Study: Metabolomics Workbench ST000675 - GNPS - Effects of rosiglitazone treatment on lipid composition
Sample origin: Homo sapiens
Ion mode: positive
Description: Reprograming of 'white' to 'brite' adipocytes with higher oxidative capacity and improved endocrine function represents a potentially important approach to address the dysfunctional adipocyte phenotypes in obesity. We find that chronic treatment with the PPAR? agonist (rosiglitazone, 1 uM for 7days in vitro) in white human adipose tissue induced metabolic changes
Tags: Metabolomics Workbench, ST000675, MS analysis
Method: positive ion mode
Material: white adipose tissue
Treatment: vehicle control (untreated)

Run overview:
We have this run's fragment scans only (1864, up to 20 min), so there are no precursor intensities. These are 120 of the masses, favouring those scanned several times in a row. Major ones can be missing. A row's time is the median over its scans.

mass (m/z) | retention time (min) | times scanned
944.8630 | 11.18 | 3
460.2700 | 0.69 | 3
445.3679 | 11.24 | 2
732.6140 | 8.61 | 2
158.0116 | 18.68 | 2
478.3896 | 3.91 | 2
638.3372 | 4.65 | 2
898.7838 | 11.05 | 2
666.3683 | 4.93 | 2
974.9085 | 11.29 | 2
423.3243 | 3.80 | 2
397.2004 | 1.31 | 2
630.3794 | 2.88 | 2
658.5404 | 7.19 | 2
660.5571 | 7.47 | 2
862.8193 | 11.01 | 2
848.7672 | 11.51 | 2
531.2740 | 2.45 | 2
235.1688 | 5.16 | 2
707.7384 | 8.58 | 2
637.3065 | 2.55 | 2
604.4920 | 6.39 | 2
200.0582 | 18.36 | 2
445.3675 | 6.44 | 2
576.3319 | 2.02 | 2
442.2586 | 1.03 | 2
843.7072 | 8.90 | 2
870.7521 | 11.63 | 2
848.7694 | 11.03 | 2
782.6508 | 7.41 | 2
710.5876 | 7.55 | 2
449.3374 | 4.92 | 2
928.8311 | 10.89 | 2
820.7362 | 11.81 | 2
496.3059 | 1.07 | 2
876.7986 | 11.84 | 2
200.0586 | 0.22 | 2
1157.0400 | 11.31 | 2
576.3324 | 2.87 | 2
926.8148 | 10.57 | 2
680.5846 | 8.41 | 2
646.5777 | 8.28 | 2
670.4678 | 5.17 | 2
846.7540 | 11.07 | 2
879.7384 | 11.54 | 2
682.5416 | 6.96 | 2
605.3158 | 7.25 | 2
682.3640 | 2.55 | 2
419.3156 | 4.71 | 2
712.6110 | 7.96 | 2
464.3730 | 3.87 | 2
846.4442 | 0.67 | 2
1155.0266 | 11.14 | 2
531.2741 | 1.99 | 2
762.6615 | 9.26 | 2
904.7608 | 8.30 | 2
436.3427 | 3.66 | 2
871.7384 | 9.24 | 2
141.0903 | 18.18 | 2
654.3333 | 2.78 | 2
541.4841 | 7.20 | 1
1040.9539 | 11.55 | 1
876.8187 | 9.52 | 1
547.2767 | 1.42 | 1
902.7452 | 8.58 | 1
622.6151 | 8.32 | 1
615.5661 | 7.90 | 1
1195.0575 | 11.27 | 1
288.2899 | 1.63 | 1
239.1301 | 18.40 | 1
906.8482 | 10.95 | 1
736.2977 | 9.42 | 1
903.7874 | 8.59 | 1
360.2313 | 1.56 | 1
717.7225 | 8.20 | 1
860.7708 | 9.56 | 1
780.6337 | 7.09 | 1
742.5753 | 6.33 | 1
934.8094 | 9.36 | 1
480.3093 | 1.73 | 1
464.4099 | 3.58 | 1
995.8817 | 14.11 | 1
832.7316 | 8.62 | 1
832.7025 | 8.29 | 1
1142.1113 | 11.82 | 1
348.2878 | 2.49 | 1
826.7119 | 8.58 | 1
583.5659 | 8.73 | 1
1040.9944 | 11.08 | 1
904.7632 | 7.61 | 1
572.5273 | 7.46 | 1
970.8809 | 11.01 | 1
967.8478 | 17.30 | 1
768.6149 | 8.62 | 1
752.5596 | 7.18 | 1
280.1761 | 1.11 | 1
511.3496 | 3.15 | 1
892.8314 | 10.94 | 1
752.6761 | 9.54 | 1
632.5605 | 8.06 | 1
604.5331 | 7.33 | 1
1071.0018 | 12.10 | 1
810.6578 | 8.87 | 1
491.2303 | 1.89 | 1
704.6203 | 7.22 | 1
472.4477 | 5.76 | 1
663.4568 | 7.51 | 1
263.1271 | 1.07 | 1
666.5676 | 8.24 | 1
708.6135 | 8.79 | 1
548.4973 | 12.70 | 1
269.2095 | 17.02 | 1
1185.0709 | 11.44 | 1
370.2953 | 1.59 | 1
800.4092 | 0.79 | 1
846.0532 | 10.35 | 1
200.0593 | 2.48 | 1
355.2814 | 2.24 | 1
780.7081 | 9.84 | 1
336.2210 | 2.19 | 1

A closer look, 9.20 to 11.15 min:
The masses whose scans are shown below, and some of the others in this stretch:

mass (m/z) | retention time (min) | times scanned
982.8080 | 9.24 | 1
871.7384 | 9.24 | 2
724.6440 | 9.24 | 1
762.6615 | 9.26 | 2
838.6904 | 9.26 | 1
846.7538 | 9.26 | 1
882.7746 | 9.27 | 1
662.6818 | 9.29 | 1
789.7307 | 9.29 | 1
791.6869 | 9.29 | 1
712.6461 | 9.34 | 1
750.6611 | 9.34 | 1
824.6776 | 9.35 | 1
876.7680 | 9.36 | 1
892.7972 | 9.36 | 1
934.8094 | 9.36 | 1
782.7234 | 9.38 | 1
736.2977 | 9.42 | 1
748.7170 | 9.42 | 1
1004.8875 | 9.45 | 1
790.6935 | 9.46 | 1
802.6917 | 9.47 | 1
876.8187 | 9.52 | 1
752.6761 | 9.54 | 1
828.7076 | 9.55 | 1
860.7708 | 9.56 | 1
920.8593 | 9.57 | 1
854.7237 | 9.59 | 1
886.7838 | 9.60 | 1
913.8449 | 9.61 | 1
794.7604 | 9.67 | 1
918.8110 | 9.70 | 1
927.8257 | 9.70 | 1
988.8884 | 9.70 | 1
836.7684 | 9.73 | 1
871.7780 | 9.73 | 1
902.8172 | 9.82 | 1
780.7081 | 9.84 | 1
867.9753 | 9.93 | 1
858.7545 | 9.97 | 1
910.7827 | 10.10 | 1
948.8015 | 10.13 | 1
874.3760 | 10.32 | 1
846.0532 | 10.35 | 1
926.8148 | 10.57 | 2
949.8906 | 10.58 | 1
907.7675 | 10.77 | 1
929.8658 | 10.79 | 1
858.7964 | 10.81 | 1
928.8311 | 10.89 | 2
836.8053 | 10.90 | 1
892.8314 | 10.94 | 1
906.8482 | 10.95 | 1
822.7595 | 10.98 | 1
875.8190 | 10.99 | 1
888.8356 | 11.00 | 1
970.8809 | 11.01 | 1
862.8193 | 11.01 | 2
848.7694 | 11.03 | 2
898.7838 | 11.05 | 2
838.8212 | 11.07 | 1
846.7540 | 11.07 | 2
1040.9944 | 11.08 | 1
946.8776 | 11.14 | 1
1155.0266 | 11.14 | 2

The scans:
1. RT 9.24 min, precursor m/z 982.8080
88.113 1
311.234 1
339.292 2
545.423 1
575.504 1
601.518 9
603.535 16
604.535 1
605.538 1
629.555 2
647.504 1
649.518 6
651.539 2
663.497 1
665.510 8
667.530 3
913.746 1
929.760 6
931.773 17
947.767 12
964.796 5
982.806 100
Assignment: Mass differences fit H2O to 964.796, H2O + NH3 to 947.767. Fragments with one fitting formula: 88.113 C5H14N+. No confident formula. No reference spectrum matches.

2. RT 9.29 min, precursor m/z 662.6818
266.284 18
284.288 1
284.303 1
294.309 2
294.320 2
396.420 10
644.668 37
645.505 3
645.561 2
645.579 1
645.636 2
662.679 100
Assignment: Likely the lipid Cer 44:0;O2 (C44H89NO3, [M+H-H2O]+). Confidence 0.83.
Fragment ions: m/z 266.284 C18H36N+ | m/z 396.420 C26H54NO+ | m/z 644.668 C44H86NO+ | m/z 662.679 C44H88NO2+ (precursor)

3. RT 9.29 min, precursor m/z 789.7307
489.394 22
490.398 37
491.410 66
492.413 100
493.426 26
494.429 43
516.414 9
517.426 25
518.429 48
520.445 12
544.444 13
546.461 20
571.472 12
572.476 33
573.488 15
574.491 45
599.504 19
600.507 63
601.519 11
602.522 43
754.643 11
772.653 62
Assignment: Best ion formula, uncertain: C51H97O5+. Another ion of the same compound would help confirm this.

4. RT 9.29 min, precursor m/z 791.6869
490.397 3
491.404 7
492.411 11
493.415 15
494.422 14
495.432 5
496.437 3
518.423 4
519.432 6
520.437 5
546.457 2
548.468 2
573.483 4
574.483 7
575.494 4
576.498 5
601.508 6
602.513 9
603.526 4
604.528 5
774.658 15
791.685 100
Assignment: Best ion formula, uncertain: C48H91N2O6+. Confidence 0.70.
Fragment ions: m/z 491.404 C26H55N2O6+ | m/z 493.415 C30H55NO4+• | m/z 494.422 C30H56NO4+ | m/z 496.437 C30H58NO4+ | m/z 518.423 C32H56NO4+ | m/z 519.432 C32H57NO4+• | m/z 520.437 C32H58NO4+ | m/z 548.468 C34H62NO4+ | m/z 573.483 C32H65N2O6+ | m/z 574.483 C36H64NO4+ | m/z 575.494 C36H65NO4+• | m/z 576.498 C36H66NO4+ | m/z 601.508 C38H67NO4+• | m/z 602.513 C38H68NO4+ | m/z 603.526 C38H69NO4+• | m/z 604.528 C38H70NO4+ | m/z 774.658 C48H88NO6+ | m/z 791.685 C48H91N2O6+ (precursor)

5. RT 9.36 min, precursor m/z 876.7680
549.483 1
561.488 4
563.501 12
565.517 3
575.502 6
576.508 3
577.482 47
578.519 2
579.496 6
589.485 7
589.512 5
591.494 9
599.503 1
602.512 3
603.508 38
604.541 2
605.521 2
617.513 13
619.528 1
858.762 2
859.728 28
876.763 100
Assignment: The ion is C54H102NO7+. Confidence 0.95. Class: Glycerolipids.
Fragment ions: m/z 561.488 C36H65O4+ | m/z 563.501 C36H67O4+ | m/z 565.517 C36H69O4+ | m/z 575.502 C37H67O4+ | m/z 577.482 C36H65O5+ | m/z 579.496 C36H67O5+ | m/z 589.485 C37H65O5+ | m/z 591.494 C37H67O5+ | m/z 617.513 C39H69O5+ | m/z 876.763 C54H102NO7+ (precursor)

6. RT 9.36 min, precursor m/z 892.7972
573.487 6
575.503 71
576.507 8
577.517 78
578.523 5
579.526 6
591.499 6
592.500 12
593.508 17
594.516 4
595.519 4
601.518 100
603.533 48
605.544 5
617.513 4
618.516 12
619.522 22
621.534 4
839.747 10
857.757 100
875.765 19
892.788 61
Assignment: C55H102O7, seen as [M+NH4]+: TG 52:2;O. Class: triacylglycerol.
Fragment ions: m/z 575.503 C37H67O4+ | m/z 577.517 C37H69O4+ | m/z 591.499 C37H67O5+ | m/z 839.747 C55H99O5+ | m/z 857.757 C55H101O6+ | m/z 875.765 C55H103O7+ | m/z 892.788 C55H106NO7+ (precursor)

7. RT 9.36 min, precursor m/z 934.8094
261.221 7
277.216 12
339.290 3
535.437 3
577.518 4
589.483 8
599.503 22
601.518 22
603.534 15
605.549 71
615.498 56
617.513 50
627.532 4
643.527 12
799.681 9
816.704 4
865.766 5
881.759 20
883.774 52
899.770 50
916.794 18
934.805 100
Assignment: The ion is C57H108NO8+. Confidence 0.95. Class: Glycerolipids.
Fragment ions: m/z 261.221 C18H29O+ | m/z 277.216 C18H29O2+ | m/z 339.290 C21H39O3+ | m/z 535.437 C33H59O5+ | m/z 577.518 C37H69O4+ | m/z 589.483 C37H65O5+ | m/z 601.518 C39H69O4+ | m/z 603.534 C39H71O4+ | m/z 605.549 C39H73O4+ | m/z 617.513 C39H69O5+ | m/z 816.704 C51H94NO6+ | m/z 881.759 C57H101O6+ | m/z 899.770 C57H103O7+ | m/z 916.794 C57H106NO7+ | m/z 934.805 C57H108NO8+ (precursor)

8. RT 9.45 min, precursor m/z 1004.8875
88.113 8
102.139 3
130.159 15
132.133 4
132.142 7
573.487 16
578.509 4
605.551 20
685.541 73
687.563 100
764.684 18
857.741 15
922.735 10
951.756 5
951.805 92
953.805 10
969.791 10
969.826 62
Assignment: Fragments with one fitting formula: 130.159 C8H20N+, 88.113 C5H14N+. No confident formula. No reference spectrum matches.

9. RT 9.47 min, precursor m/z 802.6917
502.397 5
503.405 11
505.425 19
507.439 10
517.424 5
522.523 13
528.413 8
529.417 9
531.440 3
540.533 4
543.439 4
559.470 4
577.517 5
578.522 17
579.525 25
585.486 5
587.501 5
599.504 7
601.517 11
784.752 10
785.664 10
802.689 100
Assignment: The ion is C50H92NO6+. Confidence 0.96. Class: Glycerolipids.
Fragment ions: m/z 505.425 C32H57O4+ | m/z 507.439 C32H59O4+ | m/z 517.424 C33H57O4+ | m/z 522.523 C34H68NO2+ | m/z 529.417 C33H55NO4+• | m/z 531.440 C34H59O4+ | m/z 540.533 C34H70NO3+ | m/z 543.439 C35H59O4+ | m/z 559.470 C36H63O4+ | m/z 577.517 C37H69O4+ | m/z 585.486 C38H65O4+ | m/z 587.501 C38H67O4+ | m/z 599.504 C39H67O4+ | m/z 601.517 C39H69O4+ | m/z 785.664 C50H89O6+ | m/z 802.689 C50H92NO6+ (precursor)

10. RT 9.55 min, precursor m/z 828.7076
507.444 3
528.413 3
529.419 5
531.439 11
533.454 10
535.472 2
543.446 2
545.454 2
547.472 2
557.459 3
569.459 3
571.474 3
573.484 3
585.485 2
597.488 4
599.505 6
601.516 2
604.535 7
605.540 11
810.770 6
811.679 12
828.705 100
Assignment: The ion is C52H94NO6+. Confidence 0.99. Class: Glycerolipids.
Fragment ions: m/z 531.439 C34H59O4+ | m/z 533.454 C34H61O4+ | m/z 535.472 C34H63O4+ | m/z 545.454 C35H61O4+ | m/z 547.472 C35H63O4+ | m/z 557.459 C36H61O4+ | m/z 569.459 C37H61O4+ | m/z 571.474 C37H63O4+ | m/z 573.484 C37H65O4+ | m/z 585.485 C38H65O4+ | m/z 597.488 C39H65O4+ | m/z 599.505 C39H67O4+ | m/z 601.516 C39H69O4+ | m/z 605.540 C38H71NO4+• | m/z 811.679 C52H91O6+ | m/z 828.705 C52H94NO6+ (precursor)

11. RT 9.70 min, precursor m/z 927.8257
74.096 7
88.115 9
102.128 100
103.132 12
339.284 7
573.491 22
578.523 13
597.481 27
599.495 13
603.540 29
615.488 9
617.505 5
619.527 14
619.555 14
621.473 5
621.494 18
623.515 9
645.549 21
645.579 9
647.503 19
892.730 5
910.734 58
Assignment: Fragments with one fitting formula: 102.128 C6H16N+, 74.096 C4H12N+. No confident formula. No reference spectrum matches.

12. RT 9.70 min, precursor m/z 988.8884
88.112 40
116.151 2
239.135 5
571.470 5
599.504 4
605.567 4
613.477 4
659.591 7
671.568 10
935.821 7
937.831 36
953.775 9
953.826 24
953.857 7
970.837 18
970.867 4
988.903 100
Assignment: Mass differences fit H2O + NH3 to 953.857. Fragments with one fitting formula: 88.112 C5H14N+. No confident formula. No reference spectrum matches.

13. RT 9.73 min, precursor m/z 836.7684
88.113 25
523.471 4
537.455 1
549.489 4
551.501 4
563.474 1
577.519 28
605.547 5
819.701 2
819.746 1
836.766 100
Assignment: The ion is C52H102NO6+. Confidence 0.99. Class: Glycerolipids.
Fragment ions: m/z 523.471 C33H63O4+ | m/z 549.489 C35H65O4+ | m/z 551.501 C35H67O4+ | m/z 577.519 C37H69O4+ | m/z 605.547 C39H73O4+ | m/z 836.766 C52H102NO6+ (precursor)

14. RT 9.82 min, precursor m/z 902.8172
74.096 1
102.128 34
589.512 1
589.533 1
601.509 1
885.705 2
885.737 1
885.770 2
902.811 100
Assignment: The ion is C57H108NO6+. Confidence 0.94. Class: Glycerolipids.

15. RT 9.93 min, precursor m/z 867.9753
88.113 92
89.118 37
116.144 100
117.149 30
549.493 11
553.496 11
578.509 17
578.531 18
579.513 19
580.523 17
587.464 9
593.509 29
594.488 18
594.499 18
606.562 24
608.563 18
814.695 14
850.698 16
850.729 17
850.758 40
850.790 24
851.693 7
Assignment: Fragments with one fitting formula: 116.144 C7H18N+, 88.113 C5H14N+. No confident formula. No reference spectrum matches.

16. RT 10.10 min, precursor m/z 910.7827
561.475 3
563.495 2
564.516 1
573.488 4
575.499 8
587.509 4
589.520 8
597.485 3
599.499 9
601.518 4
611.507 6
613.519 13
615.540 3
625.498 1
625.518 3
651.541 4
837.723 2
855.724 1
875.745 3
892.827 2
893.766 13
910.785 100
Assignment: The ion is C58H104NO6+. Confidence 0.99. Class: Glycerolipids.
Fragment ions: m/z 561.475 C35H63NO4+• | m/z 563.495 C35H65NO4+• | m/z 564.516 C39H66NO+ | m/z 573.488 C37H65O4+ | m/z 589.520 C38H69O4+ | m/z 597.485 C39H65O4+ | m/z 601.518 C39H69O4+ | m/z 611.507 C40H67O4+ | m/z 613.519 C40H69O4+ | m/z 625.518 C41H69O4+ | m/z 651.541 C39H73NO6+• | m/z 837.723 C54H95NO5+• | m/z 875.745 C58H99O5+ | m/z 910.785 C58H104NO6+ (precursor)

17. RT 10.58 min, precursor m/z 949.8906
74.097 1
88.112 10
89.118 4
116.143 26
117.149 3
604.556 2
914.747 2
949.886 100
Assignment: Fragments with one fitting formula: 116.143 C7H18N+, 88.112 C5H14N+. No confident formula. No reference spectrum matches.

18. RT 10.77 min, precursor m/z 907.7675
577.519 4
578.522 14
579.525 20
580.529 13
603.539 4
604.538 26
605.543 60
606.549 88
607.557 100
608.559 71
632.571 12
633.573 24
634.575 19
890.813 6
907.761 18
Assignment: Best ion formula, uncertain: C57H104NaO6+. Another ion of the same compound would help confirm this.

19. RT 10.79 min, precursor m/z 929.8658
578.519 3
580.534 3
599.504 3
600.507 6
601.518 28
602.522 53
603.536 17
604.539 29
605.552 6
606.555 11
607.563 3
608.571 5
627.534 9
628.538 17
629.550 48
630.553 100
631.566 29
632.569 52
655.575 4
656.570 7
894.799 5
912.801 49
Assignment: Best ion formula, uncertain: C59H113N2O5+. Another ion of the same compound would help confirm this.

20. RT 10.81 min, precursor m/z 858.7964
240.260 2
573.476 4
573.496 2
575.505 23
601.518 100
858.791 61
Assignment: Best ion formula, uncertain: C55H104NO5+.
Fragment ions: m/z 575.505 C37H67O4+ | m/z 601.518 C39H69O4+ | m/z 858.791 C55H104NO5+ (precursor)

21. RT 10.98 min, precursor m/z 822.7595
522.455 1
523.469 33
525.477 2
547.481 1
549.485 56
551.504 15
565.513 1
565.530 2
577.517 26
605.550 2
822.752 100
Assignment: Likely formula C51H96O6 ([M+NH4]+, ion C51H100NO6+). Confidence 0.99. Class: Glycerolipids.
Fragment ions: m/z 523.469 C33H63O4+ | m/z 549.485 C35H65O4+ | m/z 551.504 C35H67O4+ | m/z 577.517 C37H69O4+ | m/z 822.752 C51H100NO6+ (precursor)

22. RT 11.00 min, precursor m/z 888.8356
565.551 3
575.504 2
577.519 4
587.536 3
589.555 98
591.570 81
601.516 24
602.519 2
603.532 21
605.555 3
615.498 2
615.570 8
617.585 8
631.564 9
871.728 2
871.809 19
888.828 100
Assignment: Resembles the [M+NH4]+ spectrum of TG 56:2 (m/z 932.8641); the precursor differs by -C2H4O. (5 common, 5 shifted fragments) Formula C57H106O5, [M+NH4]+. The scaffold is a hypothesis.
Fragment ions: m/z 575.504 C37H67O4+ | m/z 577.519 C37H69O4+ | m/z 587.536 C39H71O3+ | m/z 589.555 C39H73O3+ | m/z 591.570 C39H75O3+ | m/z 603.532 C39H71O4+ | m/z 615.570 C41H75O3+ | m/z 631.564 C41H75O4+ | m/z 888.828 C57H110NO5+ (precursor)

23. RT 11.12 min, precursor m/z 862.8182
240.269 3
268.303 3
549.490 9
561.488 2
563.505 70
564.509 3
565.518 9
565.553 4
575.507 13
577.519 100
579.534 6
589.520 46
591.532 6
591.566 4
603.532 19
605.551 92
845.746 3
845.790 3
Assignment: Best ion formula, uncertain: C55H108NO5+.
Fragment ions: m/z 549.490 C35H65O4+ | m/z 563.505 C36H67O4+ | m/z 565.518 C36H69O4+ | m/z 577.519 C37H69O4+ | m/z 579.534 C37H71O4+ | m/z 591.532 C38H71O4+ | m/z 605.551 C39H73O4+

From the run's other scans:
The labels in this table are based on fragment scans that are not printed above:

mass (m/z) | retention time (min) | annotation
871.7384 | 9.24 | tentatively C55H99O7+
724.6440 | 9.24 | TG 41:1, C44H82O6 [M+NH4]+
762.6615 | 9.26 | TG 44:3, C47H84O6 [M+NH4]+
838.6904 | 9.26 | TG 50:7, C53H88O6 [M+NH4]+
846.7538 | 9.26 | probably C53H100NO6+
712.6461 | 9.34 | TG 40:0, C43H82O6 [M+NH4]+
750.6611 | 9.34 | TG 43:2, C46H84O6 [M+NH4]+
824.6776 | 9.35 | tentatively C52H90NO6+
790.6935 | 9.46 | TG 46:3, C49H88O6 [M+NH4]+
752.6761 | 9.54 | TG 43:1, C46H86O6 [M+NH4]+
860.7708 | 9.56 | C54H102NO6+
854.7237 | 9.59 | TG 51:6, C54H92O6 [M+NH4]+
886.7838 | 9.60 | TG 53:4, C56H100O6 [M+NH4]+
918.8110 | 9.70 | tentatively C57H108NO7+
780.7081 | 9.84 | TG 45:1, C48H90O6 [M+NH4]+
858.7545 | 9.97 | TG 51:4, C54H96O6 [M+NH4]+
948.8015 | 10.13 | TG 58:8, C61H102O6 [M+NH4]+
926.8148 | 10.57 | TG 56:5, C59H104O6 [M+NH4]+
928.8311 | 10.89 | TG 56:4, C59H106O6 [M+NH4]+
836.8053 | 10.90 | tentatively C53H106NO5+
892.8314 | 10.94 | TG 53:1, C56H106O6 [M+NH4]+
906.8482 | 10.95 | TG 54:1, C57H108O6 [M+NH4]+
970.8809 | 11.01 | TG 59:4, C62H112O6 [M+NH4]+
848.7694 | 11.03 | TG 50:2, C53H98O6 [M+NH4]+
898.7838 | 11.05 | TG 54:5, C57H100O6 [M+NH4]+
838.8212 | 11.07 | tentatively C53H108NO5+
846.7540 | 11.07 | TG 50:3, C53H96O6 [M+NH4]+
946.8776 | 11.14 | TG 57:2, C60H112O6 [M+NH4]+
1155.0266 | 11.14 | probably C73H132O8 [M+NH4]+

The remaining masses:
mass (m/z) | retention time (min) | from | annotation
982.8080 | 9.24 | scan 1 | unknown
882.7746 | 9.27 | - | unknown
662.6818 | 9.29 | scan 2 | likely Cer 44:0;O2, C44H89NO3 [M+H-H2O]+
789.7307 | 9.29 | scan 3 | tentatively C51H97O5+
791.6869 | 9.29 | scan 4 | tentatively C48H91N2O6+
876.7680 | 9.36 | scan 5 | C54H102NO7+
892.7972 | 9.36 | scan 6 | putatively TG 52:2;O, C55H102O7 [M+NH4]+
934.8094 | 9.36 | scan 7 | C57H108NO8+
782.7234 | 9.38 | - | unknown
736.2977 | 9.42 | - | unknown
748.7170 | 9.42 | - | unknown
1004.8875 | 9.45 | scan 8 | unknown
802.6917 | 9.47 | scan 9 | C50H92NO6+
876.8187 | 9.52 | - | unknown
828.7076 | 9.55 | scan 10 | C52H94NO6+
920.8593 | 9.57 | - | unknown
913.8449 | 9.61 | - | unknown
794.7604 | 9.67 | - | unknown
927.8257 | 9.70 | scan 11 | unknown
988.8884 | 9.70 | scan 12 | unknown
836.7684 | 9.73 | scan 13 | C52H102NO6+
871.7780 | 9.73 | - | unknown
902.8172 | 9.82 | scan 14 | C57H108NO6+
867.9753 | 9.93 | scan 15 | unknown
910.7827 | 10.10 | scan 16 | C58H104NO6+
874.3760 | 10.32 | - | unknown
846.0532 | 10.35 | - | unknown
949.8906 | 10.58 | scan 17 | unknown
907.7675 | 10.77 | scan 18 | tentatively C57H104NaO6+
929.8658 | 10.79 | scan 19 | tentatively C59H113N2O5+
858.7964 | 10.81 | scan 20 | tentatively C55H104NO5+
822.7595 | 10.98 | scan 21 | probably C51H96O6 [M+NH4]+
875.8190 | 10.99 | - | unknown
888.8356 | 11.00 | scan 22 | probably C57H106O5 [M+NH4]+
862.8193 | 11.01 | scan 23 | tentatively C55H108NO5+
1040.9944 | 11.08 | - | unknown